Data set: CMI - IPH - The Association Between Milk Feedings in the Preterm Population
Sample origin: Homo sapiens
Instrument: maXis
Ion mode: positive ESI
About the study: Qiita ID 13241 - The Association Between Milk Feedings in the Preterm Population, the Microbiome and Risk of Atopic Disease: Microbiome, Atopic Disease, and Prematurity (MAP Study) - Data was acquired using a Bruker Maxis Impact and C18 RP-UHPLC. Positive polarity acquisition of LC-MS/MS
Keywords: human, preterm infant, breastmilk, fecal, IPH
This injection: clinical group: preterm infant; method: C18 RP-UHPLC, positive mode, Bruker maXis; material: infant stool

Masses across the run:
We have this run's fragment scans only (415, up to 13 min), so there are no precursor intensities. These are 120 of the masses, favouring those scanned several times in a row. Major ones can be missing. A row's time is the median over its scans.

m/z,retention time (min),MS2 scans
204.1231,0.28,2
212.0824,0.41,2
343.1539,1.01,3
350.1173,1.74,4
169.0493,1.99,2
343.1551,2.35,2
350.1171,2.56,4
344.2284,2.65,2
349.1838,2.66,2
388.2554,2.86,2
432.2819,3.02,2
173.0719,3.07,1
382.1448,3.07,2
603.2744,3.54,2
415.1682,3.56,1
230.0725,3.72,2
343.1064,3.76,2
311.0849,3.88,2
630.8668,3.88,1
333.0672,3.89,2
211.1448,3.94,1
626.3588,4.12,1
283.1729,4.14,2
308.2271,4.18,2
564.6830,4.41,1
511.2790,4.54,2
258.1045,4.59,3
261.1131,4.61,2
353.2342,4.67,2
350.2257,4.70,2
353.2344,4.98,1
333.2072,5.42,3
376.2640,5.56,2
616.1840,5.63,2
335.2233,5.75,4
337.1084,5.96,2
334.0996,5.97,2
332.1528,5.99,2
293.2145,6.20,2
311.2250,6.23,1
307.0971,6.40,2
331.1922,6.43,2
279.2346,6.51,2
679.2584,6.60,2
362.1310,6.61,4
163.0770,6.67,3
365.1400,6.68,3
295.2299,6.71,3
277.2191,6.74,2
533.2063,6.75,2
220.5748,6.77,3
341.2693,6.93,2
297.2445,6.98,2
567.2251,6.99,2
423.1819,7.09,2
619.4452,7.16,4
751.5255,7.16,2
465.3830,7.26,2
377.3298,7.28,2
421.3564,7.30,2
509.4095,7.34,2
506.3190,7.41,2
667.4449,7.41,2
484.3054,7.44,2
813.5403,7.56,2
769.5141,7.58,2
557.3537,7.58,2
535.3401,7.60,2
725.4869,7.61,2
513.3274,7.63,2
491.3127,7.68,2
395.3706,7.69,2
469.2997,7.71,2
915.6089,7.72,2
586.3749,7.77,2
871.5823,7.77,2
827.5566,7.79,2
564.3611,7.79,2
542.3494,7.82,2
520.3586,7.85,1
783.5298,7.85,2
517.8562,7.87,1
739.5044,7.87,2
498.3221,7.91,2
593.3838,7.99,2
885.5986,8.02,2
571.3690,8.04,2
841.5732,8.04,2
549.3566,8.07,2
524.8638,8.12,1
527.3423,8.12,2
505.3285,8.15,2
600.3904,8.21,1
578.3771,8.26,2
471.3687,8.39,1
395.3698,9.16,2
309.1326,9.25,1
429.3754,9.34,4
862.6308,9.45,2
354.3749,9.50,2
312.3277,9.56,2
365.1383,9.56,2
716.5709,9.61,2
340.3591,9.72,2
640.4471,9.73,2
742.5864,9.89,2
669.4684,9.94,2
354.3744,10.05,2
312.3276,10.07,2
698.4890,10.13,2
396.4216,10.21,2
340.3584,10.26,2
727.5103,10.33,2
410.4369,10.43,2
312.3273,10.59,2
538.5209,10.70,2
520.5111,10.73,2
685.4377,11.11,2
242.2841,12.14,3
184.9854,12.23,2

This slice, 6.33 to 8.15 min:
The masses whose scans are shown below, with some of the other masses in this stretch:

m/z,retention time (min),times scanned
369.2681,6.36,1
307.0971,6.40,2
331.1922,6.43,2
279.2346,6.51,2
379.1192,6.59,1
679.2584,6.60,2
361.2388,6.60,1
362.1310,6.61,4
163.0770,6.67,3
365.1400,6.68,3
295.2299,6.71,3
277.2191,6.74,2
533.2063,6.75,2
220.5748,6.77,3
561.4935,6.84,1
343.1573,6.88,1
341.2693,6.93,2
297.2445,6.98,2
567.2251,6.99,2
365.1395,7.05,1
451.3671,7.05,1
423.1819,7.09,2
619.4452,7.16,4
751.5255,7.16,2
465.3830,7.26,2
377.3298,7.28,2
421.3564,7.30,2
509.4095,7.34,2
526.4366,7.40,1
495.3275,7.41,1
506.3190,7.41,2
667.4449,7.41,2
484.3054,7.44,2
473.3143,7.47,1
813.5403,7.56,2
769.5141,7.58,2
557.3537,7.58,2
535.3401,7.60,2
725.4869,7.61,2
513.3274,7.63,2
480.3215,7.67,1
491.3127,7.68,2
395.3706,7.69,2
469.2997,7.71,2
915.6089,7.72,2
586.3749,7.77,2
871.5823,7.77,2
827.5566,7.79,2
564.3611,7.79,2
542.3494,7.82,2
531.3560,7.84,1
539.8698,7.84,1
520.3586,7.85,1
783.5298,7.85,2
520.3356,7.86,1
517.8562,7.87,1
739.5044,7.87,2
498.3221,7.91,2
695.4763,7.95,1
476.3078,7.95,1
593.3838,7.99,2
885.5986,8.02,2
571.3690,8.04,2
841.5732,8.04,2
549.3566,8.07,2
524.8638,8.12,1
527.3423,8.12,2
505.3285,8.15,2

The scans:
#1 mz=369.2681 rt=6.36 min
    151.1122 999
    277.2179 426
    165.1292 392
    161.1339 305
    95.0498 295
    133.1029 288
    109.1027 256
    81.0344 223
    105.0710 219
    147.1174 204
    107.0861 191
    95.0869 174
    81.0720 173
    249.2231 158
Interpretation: Probably MG 18:3;O, C21H36O5, as [M+H]+.
Annotated peaks:
81.0344 C5H5O+
81.0720 C6H9+
95.0498 C6H7O+
95.0869 C7H11+
105.0710 C8H9+
107.0861 C8H11+
109.1027 C8H13+
133.1029 C10H13+
147.1174 C11H15+
151.1122 C10H15O+
161.1339 C12H17+
165.1292 C11H17O+
249.2231 C17H29O+ loss of C4H8O4
277.2179 C18H29O2+ loss of C3H8O3

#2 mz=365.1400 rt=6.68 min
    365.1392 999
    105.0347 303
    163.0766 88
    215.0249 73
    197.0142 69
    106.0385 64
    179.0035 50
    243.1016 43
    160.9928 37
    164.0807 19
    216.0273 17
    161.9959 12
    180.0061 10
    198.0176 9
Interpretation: Tentatively Di(propylene glycol) dibenzoate, CC(COCC(C)OC(=O)c1ccccc1)OC(=O)c1ccccc1 (C20H22O5, [M+Na]+). Class: Benzene and substituted derivatives.
Annotated peaks:
105.0347 C7H5O+
163.0766 C10H11O2+
365.1392 precursor
Ranked candidates for C20H22O5 [M+Na]+:
0.55 Di(propylene glycol) dibenzoate, CC(COCC(C)OC(=O)c1ccccc1)OC(=O)c1ccccc1
0.16 2-(2-benzoyloxypropoxy)propyl benzoate, CC(COC(=O)c1ccccc1)OCC(C)OC(=O)c1ccccc1
0.07 2-(1-benzoyloxypropan-2-yloxy)propyl benzoate, CC(COC(=O)c1ccccc1)OC(C)COC(=O)c1ccccc1
0.22 not listed

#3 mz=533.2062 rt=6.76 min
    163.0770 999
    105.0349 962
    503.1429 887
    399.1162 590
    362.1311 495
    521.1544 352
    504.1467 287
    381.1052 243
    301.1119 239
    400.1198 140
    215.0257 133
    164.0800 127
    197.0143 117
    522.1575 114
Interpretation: Tentative composition C26H26FN8O4+. This spectrum alone may not be enough to confirm it.
Ranked candidates for C26H25FN8O4 [M+H]+:
0.43 C#CCN(Cc1cc2c(=O)[nH]c(C)nc2cc1C)c1ccc(C(=O)NC(CCc2nn[nH]n2)C(=O)O)c(F)c1
0.57 not listed

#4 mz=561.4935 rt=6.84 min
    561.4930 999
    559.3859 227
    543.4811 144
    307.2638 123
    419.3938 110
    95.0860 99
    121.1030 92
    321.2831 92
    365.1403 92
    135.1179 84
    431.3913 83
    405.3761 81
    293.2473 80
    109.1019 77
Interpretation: Tentative composition C36H65O4+. Class: Fatty Acyls.
Annotated peaks:
95.0860 C7H11+
109.1019 C8H13+
121.1030 C9H13+
135.1179 C10H15+
293.2473 C19H33O2+
307.2638 C20H35O2+
321.2831 C21H37O2+
405.3761 C27H49O2+ loss of C9H16O2
419.3938 C28H51O2+ loss of C8H14O2
431.3913 C29H51O2+ loss of C7H14O2
543.4811 C36H63O3+ loss of H2O
561.4930 precursor

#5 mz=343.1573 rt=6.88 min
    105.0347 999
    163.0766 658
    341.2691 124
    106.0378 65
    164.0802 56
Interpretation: Likely Di(propylene glycol) dibenzoate, CC(COCC(C)OC(=O)c1ccccc1)OC(=O)c1ccccc1 or a close isomer (C20H22O5, [M+H]+). Class: Benzene and substituted derivatives.
Annotated peaks:
105.0347 C7H5O+
163.0766 C10H11O2+ loss of C10H12O3
Ranked candidates for C20H22O5 [M+H]+:
0.30 Di(propylene glycol) dibenzoate, CC(COCC(C)OC(=O)c1ccccc1)OC(=O)c1ccccc1
0.11 2-(2-benzoyloxypropoxy)propyl benzoate, CC(COC(=O)c1ccccc1)OCC(C)OC(=O)c1ccccc1
0.10 3-(3-benzoyloxypropoxy)propyl benzoate, O=C(OCCCOCCCOC(=O)c1ccccc1)c1ccccc1
0.09 2-(1-benzoyloxypropan-2-yloxy)propyl benzoate, CC(COC(=O)c1ccccc1)OC(C)COC(=O)c1ccccc1
0.40 not listed

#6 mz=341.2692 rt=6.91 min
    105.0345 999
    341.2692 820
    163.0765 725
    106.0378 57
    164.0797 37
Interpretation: Formula candidates: C20H37O4+, score 0.70. If right, neutral C20H36O4, [M+H]+. If C20H37O4+: fragments: 163.0765 C10H11O2+, 105.0345 C7H5O+. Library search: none.

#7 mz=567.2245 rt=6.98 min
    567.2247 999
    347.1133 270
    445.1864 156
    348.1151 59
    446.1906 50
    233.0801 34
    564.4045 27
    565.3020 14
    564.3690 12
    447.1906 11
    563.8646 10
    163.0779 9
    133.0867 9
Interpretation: Tentative composition C29H36NaO10+. This scan alone may not settle the call.

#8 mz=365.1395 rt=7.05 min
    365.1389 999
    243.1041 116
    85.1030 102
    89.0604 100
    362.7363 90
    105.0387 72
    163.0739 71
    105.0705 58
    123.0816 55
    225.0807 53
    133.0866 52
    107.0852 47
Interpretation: [M+Na]+ of C20H22O5; a weak lead is Di(propylene glycol) dibenzoate, CC(COCC(C)OC(=O)c1ccccc1)OC(=O)c1ccccc1 or something close to it. Another ion of the same compound would help confirm this.
Annotated peaks:
85.1030 C6H13+
105.0705 C8H9+
123.0816 C8H11O+
163.0739 C8H12NaO2+
243.1041 C15H15O3+ loss of C5H7NaO2
365.1389 precursor

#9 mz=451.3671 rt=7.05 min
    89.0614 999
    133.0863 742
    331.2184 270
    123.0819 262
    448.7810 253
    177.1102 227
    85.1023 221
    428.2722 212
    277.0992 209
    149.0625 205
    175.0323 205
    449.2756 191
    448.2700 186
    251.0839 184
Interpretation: [M+H]+ of C24H50O7; a weak lead is Hexaethylene glycol monododecyl ether, CCCCCCCCCCCCOCCOCCOCCOCCOCCOCCO or something close to it.

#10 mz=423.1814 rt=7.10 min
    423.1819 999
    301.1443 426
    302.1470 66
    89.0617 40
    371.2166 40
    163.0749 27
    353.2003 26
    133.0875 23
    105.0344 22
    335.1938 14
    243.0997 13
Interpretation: C23H28NaO6+; most likely C23H28O6 as [M+Na]+. No structure assigned. This scan alone may not settle the call.
Annotated peaks:
105.0344 C7H5O+
423.1819 precursor
Ranked candidates for C23H28O6 [M+Na]+:
0.22 2-[2-(2-benzoyloxypropoxy)propoxy]propyl benzoate, CC(COC(=O)c1ccccc1)OCC(C)OCC(C)OC(=O)c1ccccc1
0.05 [1-benzoyloxy-2-hydroxy-3-(1-hydroxyethyl)heptyl] benzoate, CCCCC(C(C)O)C(O)C(OC(=O)c1ccccc1)OC(=O)c1ccccc1
0.05 (1-benzoyloxy-3,5-dihydroxy-4,4-dimethylheptyl) benzoate, CCC(O)C(C)(C)C(O)CC(OC(=O)c1ccccc1)OC(=O)c1ccccc1
0.04 3-[3-(3-benzoyloxypropoxy)propoxy]propyl benzoate, O=C(OCCCOCCCOCCCOC(=O)c1ccccc1)c1ccccc1
0.04 (1-benzoyloxy-4-ethyl-3,5-dihydroxyheptyl) benzoate, CCC(O)C(CC)C(O)CC(OC(=O)c1ccccc1)OC(=O)c1ccccc1
0.60 not listed

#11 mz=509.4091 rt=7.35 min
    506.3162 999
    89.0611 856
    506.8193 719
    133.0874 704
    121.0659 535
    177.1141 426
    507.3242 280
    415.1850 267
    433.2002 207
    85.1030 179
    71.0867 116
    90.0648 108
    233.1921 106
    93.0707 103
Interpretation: C27H57O8+; most likely C27H56O8 as [M+H]+. No structure assigned. This scan alone may not settle the call.
Annotated peaks:
71.0867 C5H11+
85.1030 C6H13+
93.0707 C7H9+
121.0659 C8H9O+
233.1921 C16H25O+
Ranked candidates for C27H56O8 [M+H]+:
0.14 CCCCCCCCCCCCCOCCOCCOCCOCCOCCOCCOCCO
0.06 CCCCCCCCCCCC(C)OCCOCCOCCOCCOCCOCCOCCO (in silico)
0.03 CC(C)CCCCCCCCCCOCCOCCOCCOCCOCCOCCOCCO
0.77 not listed

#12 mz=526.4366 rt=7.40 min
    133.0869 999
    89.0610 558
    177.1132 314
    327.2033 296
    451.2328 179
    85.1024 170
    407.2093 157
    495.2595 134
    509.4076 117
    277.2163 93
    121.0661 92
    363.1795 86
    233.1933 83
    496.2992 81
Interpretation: Comes out with scan 11, and together they fit one molecule, C27H56O8, as [M+H]+ there and [M+NH4]+ here. The ion is then C27H60NO8+.
Annotated peaks:
85.1024 C6H13+
121.0661 C8H9O+
233.1933 C16H25O+
277.2163 C18H29O2+
327.2033 C14H31O8+ loss of C13H29N
509.4076 C27H57O8+ loss of NH3

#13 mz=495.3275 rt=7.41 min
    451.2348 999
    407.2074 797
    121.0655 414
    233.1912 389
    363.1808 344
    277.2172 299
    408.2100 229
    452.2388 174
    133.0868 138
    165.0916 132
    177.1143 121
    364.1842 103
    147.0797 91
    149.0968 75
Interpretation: Formula: undetermined. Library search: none.

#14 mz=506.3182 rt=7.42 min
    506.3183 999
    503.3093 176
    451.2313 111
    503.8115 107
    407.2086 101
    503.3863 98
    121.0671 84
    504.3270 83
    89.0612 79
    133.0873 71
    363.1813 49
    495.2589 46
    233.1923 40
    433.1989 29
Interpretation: Small ions: 89.0612 C4H9O2+. Commonly read as 89.0612 (polyethylene glycol unit), though other structures fit. Formula: undetermined. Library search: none.

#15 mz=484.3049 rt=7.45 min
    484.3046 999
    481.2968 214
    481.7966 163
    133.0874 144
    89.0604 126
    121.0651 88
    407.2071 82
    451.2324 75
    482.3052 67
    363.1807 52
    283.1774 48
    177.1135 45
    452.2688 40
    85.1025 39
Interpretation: Small ions: 89.0604 C4H9O2+, 85.1025 C6H13+. Commonly read as 89.0604 (polyethylene glycol unit), though other structures fit. Formula: undetermined. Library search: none.

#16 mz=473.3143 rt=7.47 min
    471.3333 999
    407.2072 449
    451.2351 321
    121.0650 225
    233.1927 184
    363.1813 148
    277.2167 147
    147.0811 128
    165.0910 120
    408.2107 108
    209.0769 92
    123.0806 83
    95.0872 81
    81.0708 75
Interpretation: Tentative composition C26H41N4O4+. This spectrum alone may not be enough to confirm it. Some main peaks are unassigned, so the spectrum may be mixed.

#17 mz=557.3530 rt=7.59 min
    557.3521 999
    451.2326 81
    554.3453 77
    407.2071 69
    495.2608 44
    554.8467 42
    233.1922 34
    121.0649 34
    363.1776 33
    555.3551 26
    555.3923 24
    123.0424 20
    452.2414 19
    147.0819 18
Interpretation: Formula: undetermined. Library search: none.

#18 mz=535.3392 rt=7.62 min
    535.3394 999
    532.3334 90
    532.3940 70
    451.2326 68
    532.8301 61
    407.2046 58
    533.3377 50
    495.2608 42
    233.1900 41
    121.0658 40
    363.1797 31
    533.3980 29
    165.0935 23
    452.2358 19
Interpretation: Formula: undetermined. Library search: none.

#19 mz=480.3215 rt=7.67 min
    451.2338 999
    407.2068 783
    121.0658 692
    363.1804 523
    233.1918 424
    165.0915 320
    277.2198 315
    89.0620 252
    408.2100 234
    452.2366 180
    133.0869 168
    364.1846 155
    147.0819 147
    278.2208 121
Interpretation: Formula: undetermined. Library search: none.

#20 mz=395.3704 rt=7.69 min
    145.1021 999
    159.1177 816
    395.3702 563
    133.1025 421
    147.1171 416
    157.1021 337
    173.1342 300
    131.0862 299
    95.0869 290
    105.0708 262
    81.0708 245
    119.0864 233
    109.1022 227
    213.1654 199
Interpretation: Tentative composition C29H47+. Class: Steroids and steroid derivatives.
Annotated peaks:
81.0708 C6H9+
95.0869 C7H11+
105.0708 C8H9+
109.1022 C8H13+
119.0864 C9H11+
131.0862 C10H11+
133.1025 C10H13+
145.1021 C11H13+
147.1171 C11H15+
157.1021 C12H13+
159.1177 C12H15+
173.1342 C13H17+
213.1654 C16H21+ loss of C13H26
395.3702 precursor
Ranked candidates:
0.19 Ikshusterol, CCC(CCC(C)C1CCC2C3C(O)C=C4CC(O)CCC4(C)C3CCC12C)C(C)C as [M+H-2H2O]+
0.04 Stigmast-4-ene-3,6-diol, CCC(CCC(C)C1CCC2C3CC(O)C4=CC(O)CCC4(C)C3CCC12C)C(C)C as [M+H-2H2O]+
0.04 CCC(CCC(C)C1CCC2C3C=CC4=CC=CCC4(C)C3CCC12C)C(C)C as [M+H]+
0.73 not listed

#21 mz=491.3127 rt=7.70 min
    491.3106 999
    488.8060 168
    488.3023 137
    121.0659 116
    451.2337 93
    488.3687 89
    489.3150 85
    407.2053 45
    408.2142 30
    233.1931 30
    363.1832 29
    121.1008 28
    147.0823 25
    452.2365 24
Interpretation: Formula: undetermined. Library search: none.

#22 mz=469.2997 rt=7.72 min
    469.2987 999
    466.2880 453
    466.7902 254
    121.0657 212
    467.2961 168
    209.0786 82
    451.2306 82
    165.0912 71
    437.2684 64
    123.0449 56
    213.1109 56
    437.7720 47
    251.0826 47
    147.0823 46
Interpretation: Formula: undetermined. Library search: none.

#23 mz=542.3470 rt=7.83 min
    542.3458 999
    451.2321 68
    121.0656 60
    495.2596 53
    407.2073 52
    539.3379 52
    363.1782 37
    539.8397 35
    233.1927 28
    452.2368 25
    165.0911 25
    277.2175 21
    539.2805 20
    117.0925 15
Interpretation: Formula: undetermined. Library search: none.

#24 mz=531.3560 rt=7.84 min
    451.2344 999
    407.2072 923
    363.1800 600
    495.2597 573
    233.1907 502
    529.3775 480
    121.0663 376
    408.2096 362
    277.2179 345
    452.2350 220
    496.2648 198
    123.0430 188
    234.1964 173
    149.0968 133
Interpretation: Formula: undetermined. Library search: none.

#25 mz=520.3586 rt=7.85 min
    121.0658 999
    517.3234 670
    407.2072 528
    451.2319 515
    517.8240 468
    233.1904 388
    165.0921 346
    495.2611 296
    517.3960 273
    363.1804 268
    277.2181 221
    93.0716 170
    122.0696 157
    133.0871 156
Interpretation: Small ions: 93.0716 C7H9+. Formula: undetermined. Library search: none.

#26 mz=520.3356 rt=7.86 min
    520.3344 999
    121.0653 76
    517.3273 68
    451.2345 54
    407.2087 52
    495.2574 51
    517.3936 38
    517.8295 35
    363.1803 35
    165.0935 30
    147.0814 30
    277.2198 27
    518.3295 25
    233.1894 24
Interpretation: Formula: undetermined. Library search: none.

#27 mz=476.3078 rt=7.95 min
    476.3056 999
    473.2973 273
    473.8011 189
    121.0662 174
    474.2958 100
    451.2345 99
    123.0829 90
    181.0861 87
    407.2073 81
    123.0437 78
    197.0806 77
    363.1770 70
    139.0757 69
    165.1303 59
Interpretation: Formula: undetermined. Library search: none.

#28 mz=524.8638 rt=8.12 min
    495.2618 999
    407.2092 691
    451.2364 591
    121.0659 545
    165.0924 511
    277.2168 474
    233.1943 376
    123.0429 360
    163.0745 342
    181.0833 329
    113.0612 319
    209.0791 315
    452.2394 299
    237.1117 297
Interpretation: Formula: undetermined. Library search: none.

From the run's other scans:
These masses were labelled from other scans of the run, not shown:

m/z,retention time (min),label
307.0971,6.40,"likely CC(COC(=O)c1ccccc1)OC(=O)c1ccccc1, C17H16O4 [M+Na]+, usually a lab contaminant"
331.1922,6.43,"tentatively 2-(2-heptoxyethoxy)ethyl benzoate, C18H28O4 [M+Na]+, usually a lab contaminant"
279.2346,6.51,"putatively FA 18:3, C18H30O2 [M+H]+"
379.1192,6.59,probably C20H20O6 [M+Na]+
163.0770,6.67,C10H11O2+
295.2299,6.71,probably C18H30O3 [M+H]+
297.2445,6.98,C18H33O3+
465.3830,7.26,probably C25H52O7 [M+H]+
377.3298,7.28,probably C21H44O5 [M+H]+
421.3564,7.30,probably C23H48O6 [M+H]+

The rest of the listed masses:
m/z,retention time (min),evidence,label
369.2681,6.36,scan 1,"likely MG 18:3;O, C21H36O5 [M+H]+"
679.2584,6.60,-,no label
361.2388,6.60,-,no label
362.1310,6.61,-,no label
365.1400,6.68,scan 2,"tentatively Di(propylene glycol) dibenzoate, C20H22O5 [M+Na]+, usually a lab contaminant"
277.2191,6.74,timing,probably [M+H-H2O]+ of the molecule that gives 295.2299 (C18H30O3)
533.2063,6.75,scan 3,tentatively C26H26FN8O4+
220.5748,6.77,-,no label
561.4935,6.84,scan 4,tentatively C36H65O4+
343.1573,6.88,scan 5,"likely Di(propylene glycol) dibenzoate or an isomer, C20H22O5 [M+H]+, usually a lab contaminant"
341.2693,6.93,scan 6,no label
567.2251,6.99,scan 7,tentatively C29H36NaO10+
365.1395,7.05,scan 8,"tentatively Di(propylene glycol) dibenzoate or an isomer, C20H22O5 [M+Na]+, usually a lab contaminant"
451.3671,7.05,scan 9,"tentatively Hexaethylene glycol monododecyl ether or an isomer, C24H50O7 [M+H]+, usually a lab contaminant"
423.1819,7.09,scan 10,probably C23H28O6 [M+Na]+
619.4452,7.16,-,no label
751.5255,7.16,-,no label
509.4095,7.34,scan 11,probably C27H56O8 [M+H]+
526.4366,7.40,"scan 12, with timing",probably [M+NH4]+ of the molecule that gives 509.4095 (C27H56O8)
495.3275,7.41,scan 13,no label
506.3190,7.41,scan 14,no label
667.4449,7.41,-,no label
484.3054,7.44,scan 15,no label
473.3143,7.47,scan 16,tentatively C26H41N4O4+ (the spectrum may be mixed)
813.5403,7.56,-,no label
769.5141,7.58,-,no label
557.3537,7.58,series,"likely an ethoxylated polymer, one of a series with steps of C2H4O"
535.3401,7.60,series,"likely an ethoxylated polymer, one of a series with steps of C2H4O"
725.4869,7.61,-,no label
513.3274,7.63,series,"likely an ethoxylated polymer, one of a series with steps of C2H4O"
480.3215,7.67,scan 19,no label
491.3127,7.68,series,"likely an ethoxylated polymer, one of a series with steps of C2H4O"
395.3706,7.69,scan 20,tentatively C29H47+
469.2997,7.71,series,"likely an ethoxylated polymer, one of a series with steps of C2H4O"
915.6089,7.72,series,"likely an ethoxylated polymer, one of a series with steps of C2H4O"
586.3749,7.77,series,"likely an ethoxylated polymer, one of a series with steps of C2H4O"
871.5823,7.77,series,"likely an ethoxylated polymer, one of a series with steps of C2H4O"
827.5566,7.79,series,"likely an ethoxylated polymer, one of a series with steps of C2H4O"
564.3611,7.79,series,"likely an ethoxylated polymer, one of a series with steps of C2H4O"
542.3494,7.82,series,"likely an ethoxylated polymer, one of a series with steps of C2H4O"
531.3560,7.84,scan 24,no label
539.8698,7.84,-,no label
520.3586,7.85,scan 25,no label
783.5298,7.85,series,"likely an ethoxylated polymer, one of a series with steps of C2H4O"
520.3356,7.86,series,"likely an ethoxylated polymer, one of a series with steps of C2H4O"
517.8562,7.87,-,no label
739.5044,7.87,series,"likely an ethoxylated polymer, one of a series with steps of C2H4O"
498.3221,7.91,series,"likely an ethoxylated polymer, one of a series with steps of C2H4O"
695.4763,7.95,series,"likely an ethoxylated polymer, one of a series with steps of C2H4O"
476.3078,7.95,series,"likely an ethoxylated polymer, one of a series with steps of C2H4O"
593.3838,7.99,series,"likely an ethoxylated polymer, one of a series with steps of C2H4O"
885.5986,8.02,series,"likely an ethoxylated polymer, one of a series with steps of C2H4O"
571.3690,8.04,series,"likely an ethoxylated polymer, one of a series with steps of C2H4O"
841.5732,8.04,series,"likely an ethoxylated polymer, one of a series with steps of C2H4O"
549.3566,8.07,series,"likely an ethoxylated polymer, one of a series with steps of C2H4O"
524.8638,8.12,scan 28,no label
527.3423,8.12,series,"likely an ethoxylated polymer, one of a series with steps of C2H4O"
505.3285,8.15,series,"likely an ethoxylated polymer, one of a series with steps of C2H4O"

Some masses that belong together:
- At 6.71 min, 2 masses probably come from one molecule, C18H30O3: 295.2299 [M+H]+ and 277.2191 [M+H-H2O]+.
- At 7.34 min, 2 masses probably come from one molecule, C27H56O8: 509.4095 [M+H]+ and 526.4366 [M+NH4]+.